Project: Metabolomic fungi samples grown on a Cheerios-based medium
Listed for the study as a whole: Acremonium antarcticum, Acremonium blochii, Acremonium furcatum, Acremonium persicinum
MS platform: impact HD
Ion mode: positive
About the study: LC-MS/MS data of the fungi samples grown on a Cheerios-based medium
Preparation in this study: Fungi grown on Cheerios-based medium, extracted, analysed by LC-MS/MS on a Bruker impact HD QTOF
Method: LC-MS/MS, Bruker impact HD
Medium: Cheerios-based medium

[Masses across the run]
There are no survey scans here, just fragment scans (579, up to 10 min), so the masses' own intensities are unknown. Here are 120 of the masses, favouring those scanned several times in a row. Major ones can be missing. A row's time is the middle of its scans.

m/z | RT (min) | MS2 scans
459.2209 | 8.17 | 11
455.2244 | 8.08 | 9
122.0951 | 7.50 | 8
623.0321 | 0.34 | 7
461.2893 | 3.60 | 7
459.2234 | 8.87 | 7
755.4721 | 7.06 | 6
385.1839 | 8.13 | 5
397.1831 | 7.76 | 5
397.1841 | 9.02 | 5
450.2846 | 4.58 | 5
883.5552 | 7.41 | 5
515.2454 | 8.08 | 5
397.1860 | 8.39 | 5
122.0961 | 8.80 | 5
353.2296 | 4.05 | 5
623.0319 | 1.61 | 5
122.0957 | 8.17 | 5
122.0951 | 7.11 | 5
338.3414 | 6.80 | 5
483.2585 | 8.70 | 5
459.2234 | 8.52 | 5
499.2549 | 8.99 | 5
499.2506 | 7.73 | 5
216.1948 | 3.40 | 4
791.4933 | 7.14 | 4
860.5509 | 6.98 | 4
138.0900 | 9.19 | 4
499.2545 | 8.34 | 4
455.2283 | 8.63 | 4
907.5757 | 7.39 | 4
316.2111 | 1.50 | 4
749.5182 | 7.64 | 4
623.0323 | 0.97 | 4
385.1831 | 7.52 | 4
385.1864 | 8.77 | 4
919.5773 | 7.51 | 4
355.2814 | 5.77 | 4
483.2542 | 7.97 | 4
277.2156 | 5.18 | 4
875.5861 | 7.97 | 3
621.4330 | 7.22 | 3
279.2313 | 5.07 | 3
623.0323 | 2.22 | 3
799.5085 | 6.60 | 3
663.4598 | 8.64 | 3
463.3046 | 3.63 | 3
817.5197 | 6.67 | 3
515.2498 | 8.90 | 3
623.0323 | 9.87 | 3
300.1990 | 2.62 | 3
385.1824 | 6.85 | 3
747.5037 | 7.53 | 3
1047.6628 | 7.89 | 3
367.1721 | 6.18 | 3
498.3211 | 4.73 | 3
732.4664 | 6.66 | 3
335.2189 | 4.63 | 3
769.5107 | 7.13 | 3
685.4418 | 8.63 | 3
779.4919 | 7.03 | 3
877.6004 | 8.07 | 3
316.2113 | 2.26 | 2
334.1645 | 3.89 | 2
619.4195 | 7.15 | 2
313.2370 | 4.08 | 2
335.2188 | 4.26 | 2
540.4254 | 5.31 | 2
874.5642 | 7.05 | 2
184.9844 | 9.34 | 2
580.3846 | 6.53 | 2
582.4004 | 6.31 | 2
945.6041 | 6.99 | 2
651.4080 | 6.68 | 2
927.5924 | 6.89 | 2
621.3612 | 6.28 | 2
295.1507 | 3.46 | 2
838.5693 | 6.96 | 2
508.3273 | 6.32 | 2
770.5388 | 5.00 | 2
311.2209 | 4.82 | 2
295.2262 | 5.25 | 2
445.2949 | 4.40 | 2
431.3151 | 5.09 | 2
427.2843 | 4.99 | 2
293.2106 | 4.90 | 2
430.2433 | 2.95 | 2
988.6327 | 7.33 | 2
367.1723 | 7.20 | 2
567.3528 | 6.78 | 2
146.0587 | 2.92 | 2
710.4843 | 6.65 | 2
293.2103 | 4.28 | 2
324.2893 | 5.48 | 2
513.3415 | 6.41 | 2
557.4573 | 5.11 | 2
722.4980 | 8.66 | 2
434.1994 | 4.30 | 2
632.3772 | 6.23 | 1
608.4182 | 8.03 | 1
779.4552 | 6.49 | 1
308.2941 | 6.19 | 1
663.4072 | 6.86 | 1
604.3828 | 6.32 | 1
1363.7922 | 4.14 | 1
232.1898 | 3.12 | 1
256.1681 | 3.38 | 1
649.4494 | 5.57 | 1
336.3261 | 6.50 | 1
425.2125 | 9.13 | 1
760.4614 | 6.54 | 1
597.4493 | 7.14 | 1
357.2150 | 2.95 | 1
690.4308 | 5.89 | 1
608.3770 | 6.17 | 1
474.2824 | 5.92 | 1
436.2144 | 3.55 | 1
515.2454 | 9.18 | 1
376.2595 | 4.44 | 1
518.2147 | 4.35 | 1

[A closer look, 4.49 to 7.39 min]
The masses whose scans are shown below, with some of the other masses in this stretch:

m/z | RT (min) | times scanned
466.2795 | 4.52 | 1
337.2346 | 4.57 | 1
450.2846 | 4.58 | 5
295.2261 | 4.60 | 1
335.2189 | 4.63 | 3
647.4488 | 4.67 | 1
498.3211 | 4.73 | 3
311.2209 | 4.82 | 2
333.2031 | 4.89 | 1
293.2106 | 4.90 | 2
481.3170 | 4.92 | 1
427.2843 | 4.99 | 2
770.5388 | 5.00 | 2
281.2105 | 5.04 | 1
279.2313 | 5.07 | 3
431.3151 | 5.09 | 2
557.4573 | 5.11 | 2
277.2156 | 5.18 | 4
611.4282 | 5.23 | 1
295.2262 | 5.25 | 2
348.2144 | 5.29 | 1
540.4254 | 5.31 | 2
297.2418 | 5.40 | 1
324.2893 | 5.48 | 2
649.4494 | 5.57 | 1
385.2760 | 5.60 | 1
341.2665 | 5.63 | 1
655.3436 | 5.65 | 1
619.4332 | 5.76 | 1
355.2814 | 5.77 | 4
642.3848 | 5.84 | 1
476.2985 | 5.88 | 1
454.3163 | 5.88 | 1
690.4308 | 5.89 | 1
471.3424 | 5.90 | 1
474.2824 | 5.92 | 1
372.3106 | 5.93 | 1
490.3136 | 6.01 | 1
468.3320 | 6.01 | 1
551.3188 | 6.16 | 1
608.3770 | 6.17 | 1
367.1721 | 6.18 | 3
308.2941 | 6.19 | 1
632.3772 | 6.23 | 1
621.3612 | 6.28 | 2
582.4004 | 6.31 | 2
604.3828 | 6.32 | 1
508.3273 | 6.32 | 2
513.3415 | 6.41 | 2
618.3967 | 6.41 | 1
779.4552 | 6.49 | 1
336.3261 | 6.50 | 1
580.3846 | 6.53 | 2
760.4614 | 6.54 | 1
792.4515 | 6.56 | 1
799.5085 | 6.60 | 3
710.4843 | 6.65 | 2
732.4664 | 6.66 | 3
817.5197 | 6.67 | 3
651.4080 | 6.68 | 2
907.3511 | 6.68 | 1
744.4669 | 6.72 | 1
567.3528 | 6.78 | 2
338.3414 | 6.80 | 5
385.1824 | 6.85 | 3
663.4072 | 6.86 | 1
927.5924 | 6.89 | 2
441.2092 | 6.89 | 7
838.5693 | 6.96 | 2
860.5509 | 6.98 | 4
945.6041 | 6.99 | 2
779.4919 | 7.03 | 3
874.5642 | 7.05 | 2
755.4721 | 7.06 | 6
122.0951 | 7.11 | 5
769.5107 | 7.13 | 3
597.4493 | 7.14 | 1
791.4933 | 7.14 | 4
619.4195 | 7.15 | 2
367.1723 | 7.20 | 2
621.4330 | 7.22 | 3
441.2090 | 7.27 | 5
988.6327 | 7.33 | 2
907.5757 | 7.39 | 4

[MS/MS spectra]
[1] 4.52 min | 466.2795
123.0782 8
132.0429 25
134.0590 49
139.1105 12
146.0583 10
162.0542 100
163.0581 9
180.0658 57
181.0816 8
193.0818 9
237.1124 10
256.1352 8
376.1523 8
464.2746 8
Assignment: Tentative composition C25H40NO7+.
Peaks: 256.1352: C9H22NO7+; 162.0542: C9H8NO2+; 146.0583: C9H8NO+; 139.1105: C9H15O+; 134.0590: C8H8NO+; 132.0429: C8H6NO+

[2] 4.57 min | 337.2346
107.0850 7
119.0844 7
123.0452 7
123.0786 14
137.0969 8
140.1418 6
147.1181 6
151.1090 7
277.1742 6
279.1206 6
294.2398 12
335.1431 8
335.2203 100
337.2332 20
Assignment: By mass alone: 140.1418 C9H18N+, 119.0844 C9H11+, 107.0850 C8H11+. No confident formula. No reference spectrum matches.

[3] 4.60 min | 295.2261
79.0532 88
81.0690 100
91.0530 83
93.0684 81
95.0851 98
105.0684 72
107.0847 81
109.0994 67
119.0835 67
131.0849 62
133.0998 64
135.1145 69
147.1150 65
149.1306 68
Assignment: Composition C18H31O3+; not identified further.
Peaks: 149.1306: C11H17+; 147.1150: C11H15+; 133.0998: C10H13+; 131.0849: C10H11+; 119.0835: C9H11+; 109.0994: C8H13+; 107.0847: C8H11+; 105.0684: C8H9+; 95.0851: C7H11+; 93.0684: C7H9+; 91.0530: C7H7+; 81.0690: C6H9+; 79.0532: C6H7+

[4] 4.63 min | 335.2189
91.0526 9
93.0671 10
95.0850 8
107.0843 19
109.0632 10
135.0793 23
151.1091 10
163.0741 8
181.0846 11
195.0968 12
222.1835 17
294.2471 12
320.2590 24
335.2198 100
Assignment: By mass alone: 135.0793 C9H11O+, 107.0843 C8H11+, 95.0850 C7H11+, 91.0526 C7H7+. Possible markers: 91.0526 (benzyl or tropylium). No confident formula. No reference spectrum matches.

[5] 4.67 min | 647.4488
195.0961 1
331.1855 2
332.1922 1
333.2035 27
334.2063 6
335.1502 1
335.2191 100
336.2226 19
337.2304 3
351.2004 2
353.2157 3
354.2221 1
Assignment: Tentative composition C36H64NaO8+.
Peaks: 335.2191: C20H31O4+; 333.2035: C20H29O4+

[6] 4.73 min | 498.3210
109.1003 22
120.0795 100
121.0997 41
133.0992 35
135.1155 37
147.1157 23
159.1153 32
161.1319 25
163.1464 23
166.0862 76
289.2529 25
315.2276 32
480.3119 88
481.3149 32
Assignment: By mass alone: 163.1464 C12H19+, 161.1319 C12H17+, 159.1153 C12H15+, 147.1157 C11H15+, 135.1155 C10H15+, 133.0992 C10H13+, 121.0997 C9H13+, 120.0795 C8H10N+, 109.1003 C8H13+. Possible markers: 120.0795 (phenylalanine immonium). No confident formula. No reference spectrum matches.

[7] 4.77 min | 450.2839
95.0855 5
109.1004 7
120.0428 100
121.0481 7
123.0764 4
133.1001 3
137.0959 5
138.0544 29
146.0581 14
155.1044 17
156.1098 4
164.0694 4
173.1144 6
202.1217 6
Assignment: Composition C25H40NO6+; not identified further.
Peaks: 202.1217: C13H16NO+; 155.1044: C9H15O2+; 146.0581: C9H8NO+; 138.0544: C7H8NO2+; 120.0428: C7H6NO+; 109.1004: C8H13+; 95.0855: C7H11+

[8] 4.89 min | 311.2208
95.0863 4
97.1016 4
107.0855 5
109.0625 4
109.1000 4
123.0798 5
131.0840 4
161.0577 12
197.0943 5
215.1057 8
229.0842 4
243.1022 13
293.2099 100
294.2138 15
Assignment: Likely formula C18H30O4 ([M+H]+, ion C18H31O4+).
Peaks: 293.2099: C18H29O3+ (H2O lost); 161.0577: C10H9O2+; 131.0840: C10H11+; 109.1000: C8H13+; 107.0855: C8H11+

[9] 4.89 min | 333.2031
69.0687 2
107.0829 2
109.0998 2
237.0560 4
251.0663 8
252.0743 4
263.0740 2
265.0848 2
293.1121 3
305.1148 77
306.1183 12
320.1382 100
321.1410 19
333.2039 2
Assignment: Comes out with scan 8, and the two masses fit one molecule, C18H30O4, as [M+H]+ there and [M+Na]+ here. So this ion is probably C18H30NaO4+.

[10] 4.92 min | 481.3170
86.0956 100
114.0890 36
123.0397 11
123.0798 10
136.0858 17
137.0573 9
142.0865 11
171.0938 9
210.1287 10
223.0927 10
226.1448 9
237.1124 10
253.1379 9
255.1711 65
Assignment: By mass alone: 86.0956 C5H12N+. Possible markers: 86.0956 (leucine or isoleucine immonium). No confident formula. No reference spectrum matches.

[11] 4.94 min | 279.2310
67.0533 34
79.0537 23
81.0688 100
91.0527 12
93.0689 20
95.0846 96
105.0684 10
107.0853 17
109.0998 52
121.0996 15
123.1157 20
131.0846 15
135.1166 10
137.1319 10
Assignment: FA 18:3, C18H30O2, [M+H]+ (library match).
Peaks: 137.1319: C10H17+; 131.0846: C10H11+; 123.1157: C9H15+; 121.0996: C9H13+; 109.0998: C8H13+; 107.0853: C8H11+; 105.0684: C8H9+; 95.0846: C7H11+; 93.0689: C7H9+; 91.0527: C7H7+; 81.0688: C6H9+; 79.0537: C6H7+; 67.0533: C5H7+

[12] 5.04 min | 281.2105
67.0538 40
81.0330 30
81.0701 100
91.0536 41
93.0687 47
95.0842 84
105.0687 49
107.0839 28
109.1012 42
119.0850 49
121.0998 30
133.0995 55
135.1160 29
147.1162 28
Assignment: Composition C17H29O3+; not identified further.
Peaks: 147.1162: C11H15+; 135.1160: C10H15+; 133.0995: C10H13+; 121.0998: C9H13+; 119.0850: C9H11+; 107.0839: C8H11+; 105.0687: C8H9+; 95.0842: C7H11+; 93.0687: C7H9+; 91.0536: C7H7+; 81.0701: C6H9+; 81.0330: C5H5O+; 67.0538: C5H7+

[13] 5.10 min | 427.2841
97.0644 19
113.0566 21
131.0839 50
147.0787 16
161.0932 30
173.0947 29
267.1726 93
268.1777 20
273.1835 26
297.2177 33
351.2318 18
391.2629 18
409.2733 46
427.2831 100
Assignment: Likely formula C27H38O4 ([M+H]+, ion C27H39O4+). Class: Steroids and steroid derivatives.
Peaks: 427.2831: precursor; 297.2177: C21H29O+; 273.1835: C18H25O2+; 267.1726: C19H23O+; 173.0947: C12H13O+; 147.0787: C10H11O+; 131.0839: C10H11+; 97.0644: C6H9O+

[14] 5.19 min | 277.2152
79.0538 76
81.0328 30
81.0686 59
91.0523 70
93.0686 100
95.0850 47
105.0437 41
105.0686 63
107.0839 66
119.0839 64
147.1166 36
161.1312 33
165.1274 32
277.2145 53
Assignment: Composition C18H29O2+; not identified further. Class: Fatty Acyls.
Peaks: 277.2145: precursor; 161.1312: C12H17+; 119.0839: C9H11+; 107.0839: C8H11+; 105.0686: C8H9+; 95.0850: C7H11+; 93.0686: C7H9+; 81.0686: C6H9+; 81.0328: C5H5O+; 79.0538: C6H7+

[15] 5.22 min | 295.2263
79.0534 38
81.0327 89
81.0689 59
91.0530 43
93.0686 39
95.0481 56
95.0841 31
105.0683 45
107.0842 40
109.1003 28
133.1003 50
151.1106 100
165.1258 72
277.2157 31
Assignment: Probably FA 18:3;O, C18H30O3, as [M+H]+.
Peaks: 165.1258: C11H17O+; 151.1106: C10H15O+; 133.1003: C10H13+; 109.1003: C8H13+; 107.0842: C8H11+; 105.0683: C8H9+; 95.0841: C7H11+; 95.0481: C6H7O+; 93.0686: C7H9+; 91.0530: C7H7+; 81.0689: C6H9+; 81.0327: C5H5O+; 79.0534: C6H7+

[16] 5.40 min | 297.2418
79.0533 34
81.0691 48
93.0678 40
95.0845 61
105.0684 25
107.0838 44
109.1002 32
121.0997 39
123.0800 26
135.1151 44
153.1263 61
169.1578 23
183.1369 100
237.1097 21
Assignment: Composition C18H33O3+; not identified further.
Peaks: 183.1369: C11H19O2+; 169.1578: C11H21O+; 153.1263: C10H17O+; 135.1151: C10H15+; 121.0997: C9H13+; 109.1002: C8H13+; 107.0838: C8H11+; 105.0684: C8H9+; 95.0845: C7H11+; 81.0691: C6H9+; 79.0533: C6H7+

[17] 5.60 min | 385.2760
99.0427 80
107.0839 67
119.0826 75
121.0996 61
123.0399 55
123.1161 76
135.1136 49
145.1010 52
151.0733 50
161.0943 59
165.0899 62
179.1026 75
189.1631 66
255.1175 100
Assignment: By mass alone: 123.1161 C9H15+, 121.0996 C9H13+, 107.0839 C8H11+. No confident formula. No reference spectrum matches.

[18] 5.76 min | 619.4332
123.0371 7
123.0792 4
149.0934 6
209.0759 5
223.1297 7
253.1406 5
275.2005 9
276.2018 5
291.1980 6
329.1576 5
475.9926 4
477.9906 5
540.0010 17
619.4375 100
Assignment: No confident formula. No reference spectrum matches.

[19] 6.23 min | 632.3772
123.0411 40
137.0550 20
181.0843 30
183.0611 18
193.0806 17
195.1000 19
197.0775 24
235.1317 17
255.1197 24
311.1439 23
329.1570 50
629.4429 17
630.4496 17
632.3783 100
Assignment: No confident formula. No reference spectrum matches.

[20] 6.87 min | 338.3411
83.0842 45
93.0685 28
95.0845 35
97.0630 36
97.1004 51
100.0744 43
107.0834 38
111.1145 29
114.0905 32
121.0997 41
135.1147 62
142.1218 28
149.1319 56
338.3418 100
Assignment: [M+H]+ of FA 22:1 amide, C22H43NO; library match, given at the level the spectrum supports.
Peaks: 338.3418: precursor; 149.1319: C11H17+; 142.1218: C8H16NO+; 135.1147: C10H15+; 121.0997: C9H13+; 114.0905: C6H12NO+; 100.0744: C5H10NO+; 97.1004: C7H13+; 97.0630: C6H9O+; 95.0845: C7H11+; 93.0685: C7H9+; 83.0842: C6H11+

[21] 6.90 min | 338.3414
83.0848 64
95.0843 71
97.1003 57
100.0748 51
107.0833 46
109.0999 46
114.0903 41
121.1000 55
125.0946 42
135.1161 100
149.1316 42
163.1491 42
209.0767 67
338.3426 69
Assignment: By mass alone: 135.1161 C10H15+, 121.1000 C9H13+, 109.0999 C8H13+, 97.1003 C7H13+, 95.0843 C7H11+, 83.0848 C6H11+. No confident formula. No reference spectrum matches.

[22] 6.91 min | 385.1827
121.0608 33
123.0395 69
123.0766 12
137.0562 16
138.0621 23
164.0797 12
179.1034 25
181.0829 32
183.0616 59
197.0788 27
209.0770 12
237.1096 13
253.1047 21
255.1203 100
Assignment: Tentative composition C17H30NaO8+.
Peaks: 255.1203: C13H19O5+; 209.0770: C9H14NaO4+; 197.0788: C10H13O4+; 183.0616: C7H12NaO4+; 179.1034: C9H16NaO2+; 137.0562: C6H10NaO2+; 121.0608: C6H10NaO+

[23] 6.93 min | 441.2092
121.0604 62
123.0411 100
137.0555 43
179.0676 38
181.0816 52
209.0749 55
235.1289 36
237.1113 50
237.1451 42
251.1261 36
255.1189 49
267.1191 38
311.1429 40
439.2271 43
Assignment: Likely formula C20H34O9 ([M+Na]+, ion C20H34NaO9+). A better scan would help confirm this.
Peaks: 311.1429: C14H24NaO6+; 251.1261: C14H19O4+; 237.1113: C13H17O4+; 235.1289: C12H20NaO3+; 181.0816: C8H14NaO3+; 179.0676: C10H11O3+; 137.0555: C6H10NaO2+; 121.0604: C6H10NaO+

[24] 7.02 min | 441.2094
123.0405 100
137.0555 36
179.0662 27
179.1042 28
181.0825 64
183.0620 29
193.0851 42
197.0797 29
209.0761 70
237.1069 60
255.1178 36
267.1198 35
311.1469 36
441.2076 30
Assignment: Likely formula C20H34O9 ([M+Na]+, ion C20H34NaO9+). A better scan would help confirm this.
Peaks: 441.2076: precursor; 311.1469: C16H23O6+; 267.1198: C14H19O5+; 255.1178: C11H20NaO5+; 237.1069: C11H18NaO4+; 209.0761: C9H14NaO4+; 197.0797: C10H13O4+; 193.0851: C11H13O3+; 183.0620: C7H12NaO4+; 181.0825: C8H14NaO3+; 179.1042: C11H15O2+; 179.0662: C8H12NaO3+; 137.0555: C6H10NaO2+

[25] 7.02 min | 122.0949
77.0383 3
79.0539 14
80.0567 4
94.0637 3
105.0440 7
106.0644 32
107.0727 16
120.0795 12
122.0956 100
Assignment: Likely formula C8H11N ([M+H]+, ion C8H12N+).
Candidates for C8H11N [M+H]+, with the chance of each: 2,4,6-Trimethylpyridine, Cc1cc(C)nc(C)c1: 0.21; 3,5-Xylidine, Cc1cc(C)cc(N)c1: 0.04; 2,3-Xylidine, Cc1cccc(N)c1C: 0.03; 2,4-Dimethylaniline, Cc1ccc(N)c(C)c1: 0.03; other: 0.69
Peaks: 122.0956: precursor; 107.0727: C7H9N+•; 106.0644: C7H8N+ (CH4 lost); 94.0637: C6H8N+ (C2H4 lost); 79.0539: C6H7+ (C2H5N lost); 77.0383: C6H5+ (C2H7N lost)

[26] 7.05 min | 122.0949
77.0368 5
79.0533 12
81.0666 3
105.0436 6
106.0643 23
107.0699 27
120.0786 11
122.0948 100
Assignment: Precursor loses C2H7N to 77.0368. By mass alone: 107.0699 C4H11O3+, 106.0643 C7H8N+, 79.0533 C6H7+. No confident formula. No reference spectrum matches.

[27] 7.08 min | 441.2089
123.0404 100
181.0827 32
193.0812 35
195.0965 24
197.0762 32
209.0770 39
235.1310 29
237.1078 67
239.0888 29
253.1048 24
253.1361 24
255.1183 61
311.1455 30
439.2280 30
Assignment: Likely formula C20H34O9 ([M+Na]+, ion C20H34NaO9+). A better scan would help confirm this.
Peaks: 311.1455: C16H23O6+; 255.1183: C11H20NaO5+; 253.1048: C13H17O5+; 239.0888: C12H15O5+; 237.1078: C11H18NaO4+; 235.1310: C14H19O3+; 209.0770: C9H14NaO4+; 197.0762: C8H14NaO4+; 195.0965: C9H16NaO3+; 193.0812: C9H14NaO3+; 181.0827: C8H14NaO3+

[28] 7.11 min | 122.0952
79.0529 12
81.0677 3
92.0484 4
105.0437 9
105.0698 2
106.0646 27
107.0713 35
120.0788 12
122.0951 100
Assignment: Likely formula C8H11N ([M+H]+, ion C8H12N+).
Candidates for C8H11N [M+H]+, with the chance of each: 2,4,6-Trimethylpyridine, Cc1cc(C)nc(C)c1: 0.21; 3,5-Xylidine, Cc1cc(C)cc(N)c1: 0.04; 2,3-Xylidine, Cc1cccc(N)c1C: 0.03; 2,4-Dimethylaniline, Cc1ccc(N)c(C)c1: 0.03; other: 0.69
Peaks: 122.0951: precursor; 107.0713: C7H9N+•; 106.0646: C7H8N+ (CH4 lost); 105.0698: C8H9+ (NH3 lost); 92.0484: C6H6N+ (C2H6 lost); 79.0529: C6H7+ (C2H5N lost)

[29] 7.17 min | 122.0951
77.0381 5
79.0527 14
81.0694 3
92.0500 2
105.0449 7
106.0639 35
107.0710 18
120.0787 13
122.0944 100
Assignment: Likely formula C8H11N ([M+H]+, ion C8H12N+).
Candidates for C8H11N [M+H]+, with the chance of each: 2,4,6-Trimethylpyridine, Cc1cc(C)nc(C)c1: 0.21; 3,5-Xylidine, Cc1cc(C)cc(N)c1: 0.04; 2,3-Xylidine, Cc1cccc(N)c1C: 0.03; 2,4-Dimethylaniline, Cc1ccc(N)c(C)c1: 0.03; other: 0.69
Peaks: 122.0944: precursor; 107.0710: C7H9N+•; 106.0639: C7H8N+ (CH4 lost); 81.0694: C6H9+ (C2H3N lost); 79.0527: C6H7+ (C2H5N lost); 77.0381: C6H5+ (C2H7N lost)

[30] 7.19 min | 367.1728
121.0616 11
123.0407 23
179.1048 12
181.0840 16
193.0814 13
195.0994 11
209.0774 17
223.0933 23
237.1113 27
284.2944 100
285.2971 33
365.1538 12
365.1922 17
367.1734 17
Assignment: Tentative composition C19H27O7+. A better scan would help confirm this. Some main peaks are unassigned, so the spectrum may be mixed.

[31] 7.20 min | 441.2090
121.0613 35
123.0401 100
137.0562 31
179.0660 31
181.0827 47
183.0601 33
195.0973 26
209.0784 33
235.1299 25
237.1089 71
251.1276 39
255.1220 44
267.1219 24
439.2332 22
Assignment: Likely formula C20H34O9 ([M+Na]+, ion C20H34NaO9+). A better scan would help confirm this.
Peaks: 235.1299: C14H19O3+; 209.0784: C11H13O4+; 195.0973: C9H16NaO3+; 183.0601: C7H12NaO4+; 181.0827: C8H14NaO3+; 179.0660: C8H12NaO3+; 137.0562: C6H10NaO2+; 121.0613: C6H10NaO+

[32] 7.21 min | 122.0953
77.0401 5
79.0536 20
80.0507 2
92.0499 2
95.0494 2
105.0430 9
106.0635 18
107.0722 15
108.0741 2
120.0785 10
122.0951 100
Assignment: By mass alone: 106.0635 C7H8N+, 79.0536 C6H7+. No confident formula. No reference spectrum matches.

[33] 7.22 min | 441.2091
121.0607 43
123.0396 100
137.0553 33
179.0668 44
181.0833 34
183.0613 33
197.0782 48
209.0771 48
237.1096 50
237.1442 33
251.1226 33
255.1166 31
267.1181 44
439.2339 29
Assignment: Likely formula C20H34O9 ([M+Na]+, ion C20H34NaO9+). A better scan would help confirm this.
Peaks: 267.1181: C12H20NaO5+; 255.1166: C11H20NaO5+; 251.1226: C12H20NaO4+; 237.1442: C12H22NaO3+; 237.1096: C13H17O4+; 209.0771: C9H14NaO4+; 197.0782: C10H13O4+; 183.0613: C7H12NaO4+; 181.0833: C10H13O3+; 179.0668: C8H12NaO3+; 137.0553: C6H10NaO2+; 121.0607: C6H10NaO+

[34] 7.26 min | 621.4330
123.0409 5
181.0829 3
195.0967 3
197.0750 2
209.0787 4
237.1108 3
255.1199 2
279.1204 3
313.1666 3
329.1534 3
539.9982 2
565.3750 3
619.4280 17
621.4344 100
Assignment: No confident formula. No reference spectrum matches.

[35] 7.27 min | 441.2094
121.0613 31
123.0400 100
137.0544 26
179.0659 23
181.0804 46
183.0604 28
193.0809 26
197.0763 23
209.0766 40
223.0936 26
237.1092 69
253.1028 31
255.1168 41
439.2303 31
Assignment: Likely formula C20H34O9 ([M+Na]+, ion C20H34NaO9+). A better scan would help confirm this.
Peaks: 255.1168: C11H20NaO5+; 253.1028: C11H18NaO5+; 237.1092: C13H17O4+; 223.0936: C12H15O4+; 209.0766: C9H14NaO4+; 197.0763: C8H14NaO4+; 193.0809: C9H14NaO3+; 183.0604: C7H12NaO4+; 179.0659: C8H12NaO3+; 121.0613: C6H10NaO+

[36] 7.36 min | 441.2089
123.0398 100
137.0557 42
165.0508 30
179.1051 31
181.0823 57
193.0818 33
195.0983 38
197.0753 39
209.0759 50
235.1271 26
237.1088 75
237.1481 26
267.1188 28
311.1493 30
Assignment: Likely formula C20H34O9 ([M+Na]+, ion C20H34NaO9+). A better scan would help confirm this.
Peaks: 235.1271: C12H20NaO3+; 209.0759: C9H14NaO4+; 195.0983: C9H16NaO3+; 193.0818: C9H14NaO3+; 181.0823: C8H14NaO3+; 179.1051: C11H15O2+; 165.0508: C7H10NaO3+; 137.0557: C6H10NaO2+

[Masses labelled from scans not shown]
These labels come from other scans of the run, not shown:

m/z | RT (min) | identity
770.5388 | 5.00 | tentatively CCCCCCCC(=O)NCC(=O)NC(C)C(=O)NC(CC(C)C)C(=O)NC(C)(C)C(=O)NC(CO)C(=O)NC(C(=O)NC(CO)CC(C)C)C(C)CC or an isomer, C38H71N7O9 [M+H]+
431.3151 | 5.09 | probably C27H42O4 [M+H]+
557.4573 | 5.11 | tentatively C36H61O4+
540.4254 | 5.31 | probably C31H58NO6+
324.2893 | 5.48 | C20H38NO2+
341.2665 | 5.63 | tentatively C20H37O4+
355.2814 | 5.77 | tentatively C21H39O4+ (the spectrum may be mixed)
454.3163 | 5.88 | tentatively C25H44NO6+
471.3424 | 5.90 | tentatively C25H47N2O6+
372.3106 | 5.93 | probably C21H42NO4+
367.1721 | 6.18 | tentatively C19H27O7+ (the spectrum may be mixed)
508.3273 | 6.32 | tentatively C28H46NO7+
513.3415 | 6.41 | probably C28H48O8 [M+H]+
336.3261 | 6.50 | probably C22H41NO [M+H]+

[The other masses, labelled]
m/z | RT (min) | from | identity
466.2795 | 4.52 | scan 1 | tentatively C25H40NO7+
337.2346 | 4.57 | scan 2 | unknown
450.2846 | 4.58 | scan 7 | C25H40NO6+
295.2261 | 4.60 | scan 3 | C18H31O3+
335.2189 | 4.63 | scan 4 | unknown
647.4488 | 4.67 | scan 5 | tentatively C36H64NaO8+
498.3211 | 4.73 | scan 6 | unknown
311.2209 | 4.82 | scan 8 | probably C18H30O4 [M+H]+
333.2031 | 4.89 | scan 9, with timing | probably [M+Na]+ of the molecule that gives 311.2209 (C18H30O4)
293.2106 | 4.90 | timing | probably [M+H-H2O]+ of the molecule that gives 311.2209 (C18H30O4)
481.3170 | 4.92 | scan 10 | unknown
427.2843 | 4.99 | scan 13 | probably C27H38O4 [M+H]+
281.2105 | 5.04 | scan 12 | C17H29O3+
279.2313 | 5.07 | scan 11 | putatively FA 18:3, C18H30O2 [M+H]+
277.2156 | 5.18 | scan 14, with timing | probably [M+H-H2O]+ of the molecule that gives 295.2262 (likely FA 18:3;O)
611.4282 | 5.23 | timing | probably [2M+Na]+ of the molecule that gives 295.2262 (likely FA 18:3;O)
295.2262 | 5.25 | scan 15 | likely FA 18:3;O, C18H30O3 [M+H]+
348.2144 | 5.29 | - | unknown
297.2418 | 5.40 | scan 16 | C18H33O3+
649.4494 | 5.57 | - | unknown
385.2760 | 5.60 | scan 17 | unknown
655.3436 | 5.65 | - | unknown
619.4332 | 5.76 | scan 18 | unknown
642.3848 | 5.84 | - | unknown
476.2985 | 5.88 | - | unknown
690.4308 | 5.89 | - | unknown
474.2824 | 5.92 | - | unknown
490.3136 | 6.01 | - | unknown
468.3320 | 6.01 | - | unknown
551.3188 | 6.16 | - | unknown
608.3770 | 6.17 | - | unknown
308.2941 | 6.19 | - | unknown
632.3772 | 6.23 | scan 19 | unknown
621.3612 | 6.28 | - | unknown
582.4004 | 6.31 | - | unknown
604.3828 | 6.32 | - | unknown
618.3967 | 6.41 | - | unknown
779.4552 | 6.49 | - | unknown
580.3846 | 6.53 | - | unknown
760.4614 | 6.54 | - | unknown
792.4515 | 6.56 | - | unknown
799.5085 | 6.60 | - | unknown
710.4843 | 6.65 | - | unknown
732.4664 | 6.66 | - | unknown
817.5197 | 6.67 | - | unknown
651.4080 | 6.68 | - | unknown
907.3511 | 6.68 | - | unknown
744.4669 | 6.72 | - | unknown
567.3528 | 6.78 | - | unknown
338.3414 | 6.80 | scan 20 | putatively FA 22:1 amide, C22H43NO [M+H]+, usually a lab contaminant
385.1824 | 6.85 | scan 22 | tentatively C17H30NaO8+
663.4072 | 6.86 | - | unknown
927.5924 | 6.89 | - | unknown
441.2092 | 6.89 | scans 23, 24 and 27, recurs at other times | probably C20H34O9 [M+Na]+ (perhaps background, or a peak's tail)
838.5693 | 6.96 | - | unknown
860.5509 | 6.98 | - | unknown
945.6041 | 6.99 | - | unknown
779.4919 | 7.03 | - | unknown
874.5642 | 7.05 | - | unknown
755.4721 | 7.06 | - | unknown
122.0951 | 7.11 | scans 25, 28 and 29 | probably C8H11N [M+H]+
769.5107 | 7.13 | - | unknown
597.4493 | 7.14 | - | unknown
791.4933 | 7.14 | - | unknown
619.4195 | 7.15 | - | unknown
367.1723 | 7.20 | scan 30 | tentatively C19H27O7+ (the spectrum may be mixed)
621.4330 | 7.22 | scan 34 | unknown
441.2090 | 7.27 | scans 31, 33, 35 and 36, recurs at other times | probably C20H34O9 [M+Na]+ (perhaps background, or a peak's tail)
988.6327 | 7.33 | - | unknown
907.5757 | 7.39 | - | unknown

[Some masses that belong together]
- At 4.82 min, 3 masses probably come from one molecule, C18H30O4: 311.2209 [M+H]+, 333.2031 [M+Na]+ and 293.2106 [M+H-H2O]+.
- At 5.25 min, 3 masses probably come from one molecule, likely FA 18:3;O (C18H30O3): 295.2262 [M+H]+, 277.2156 [M+H-H2O]+ and 611.4282 [2M+Na]+.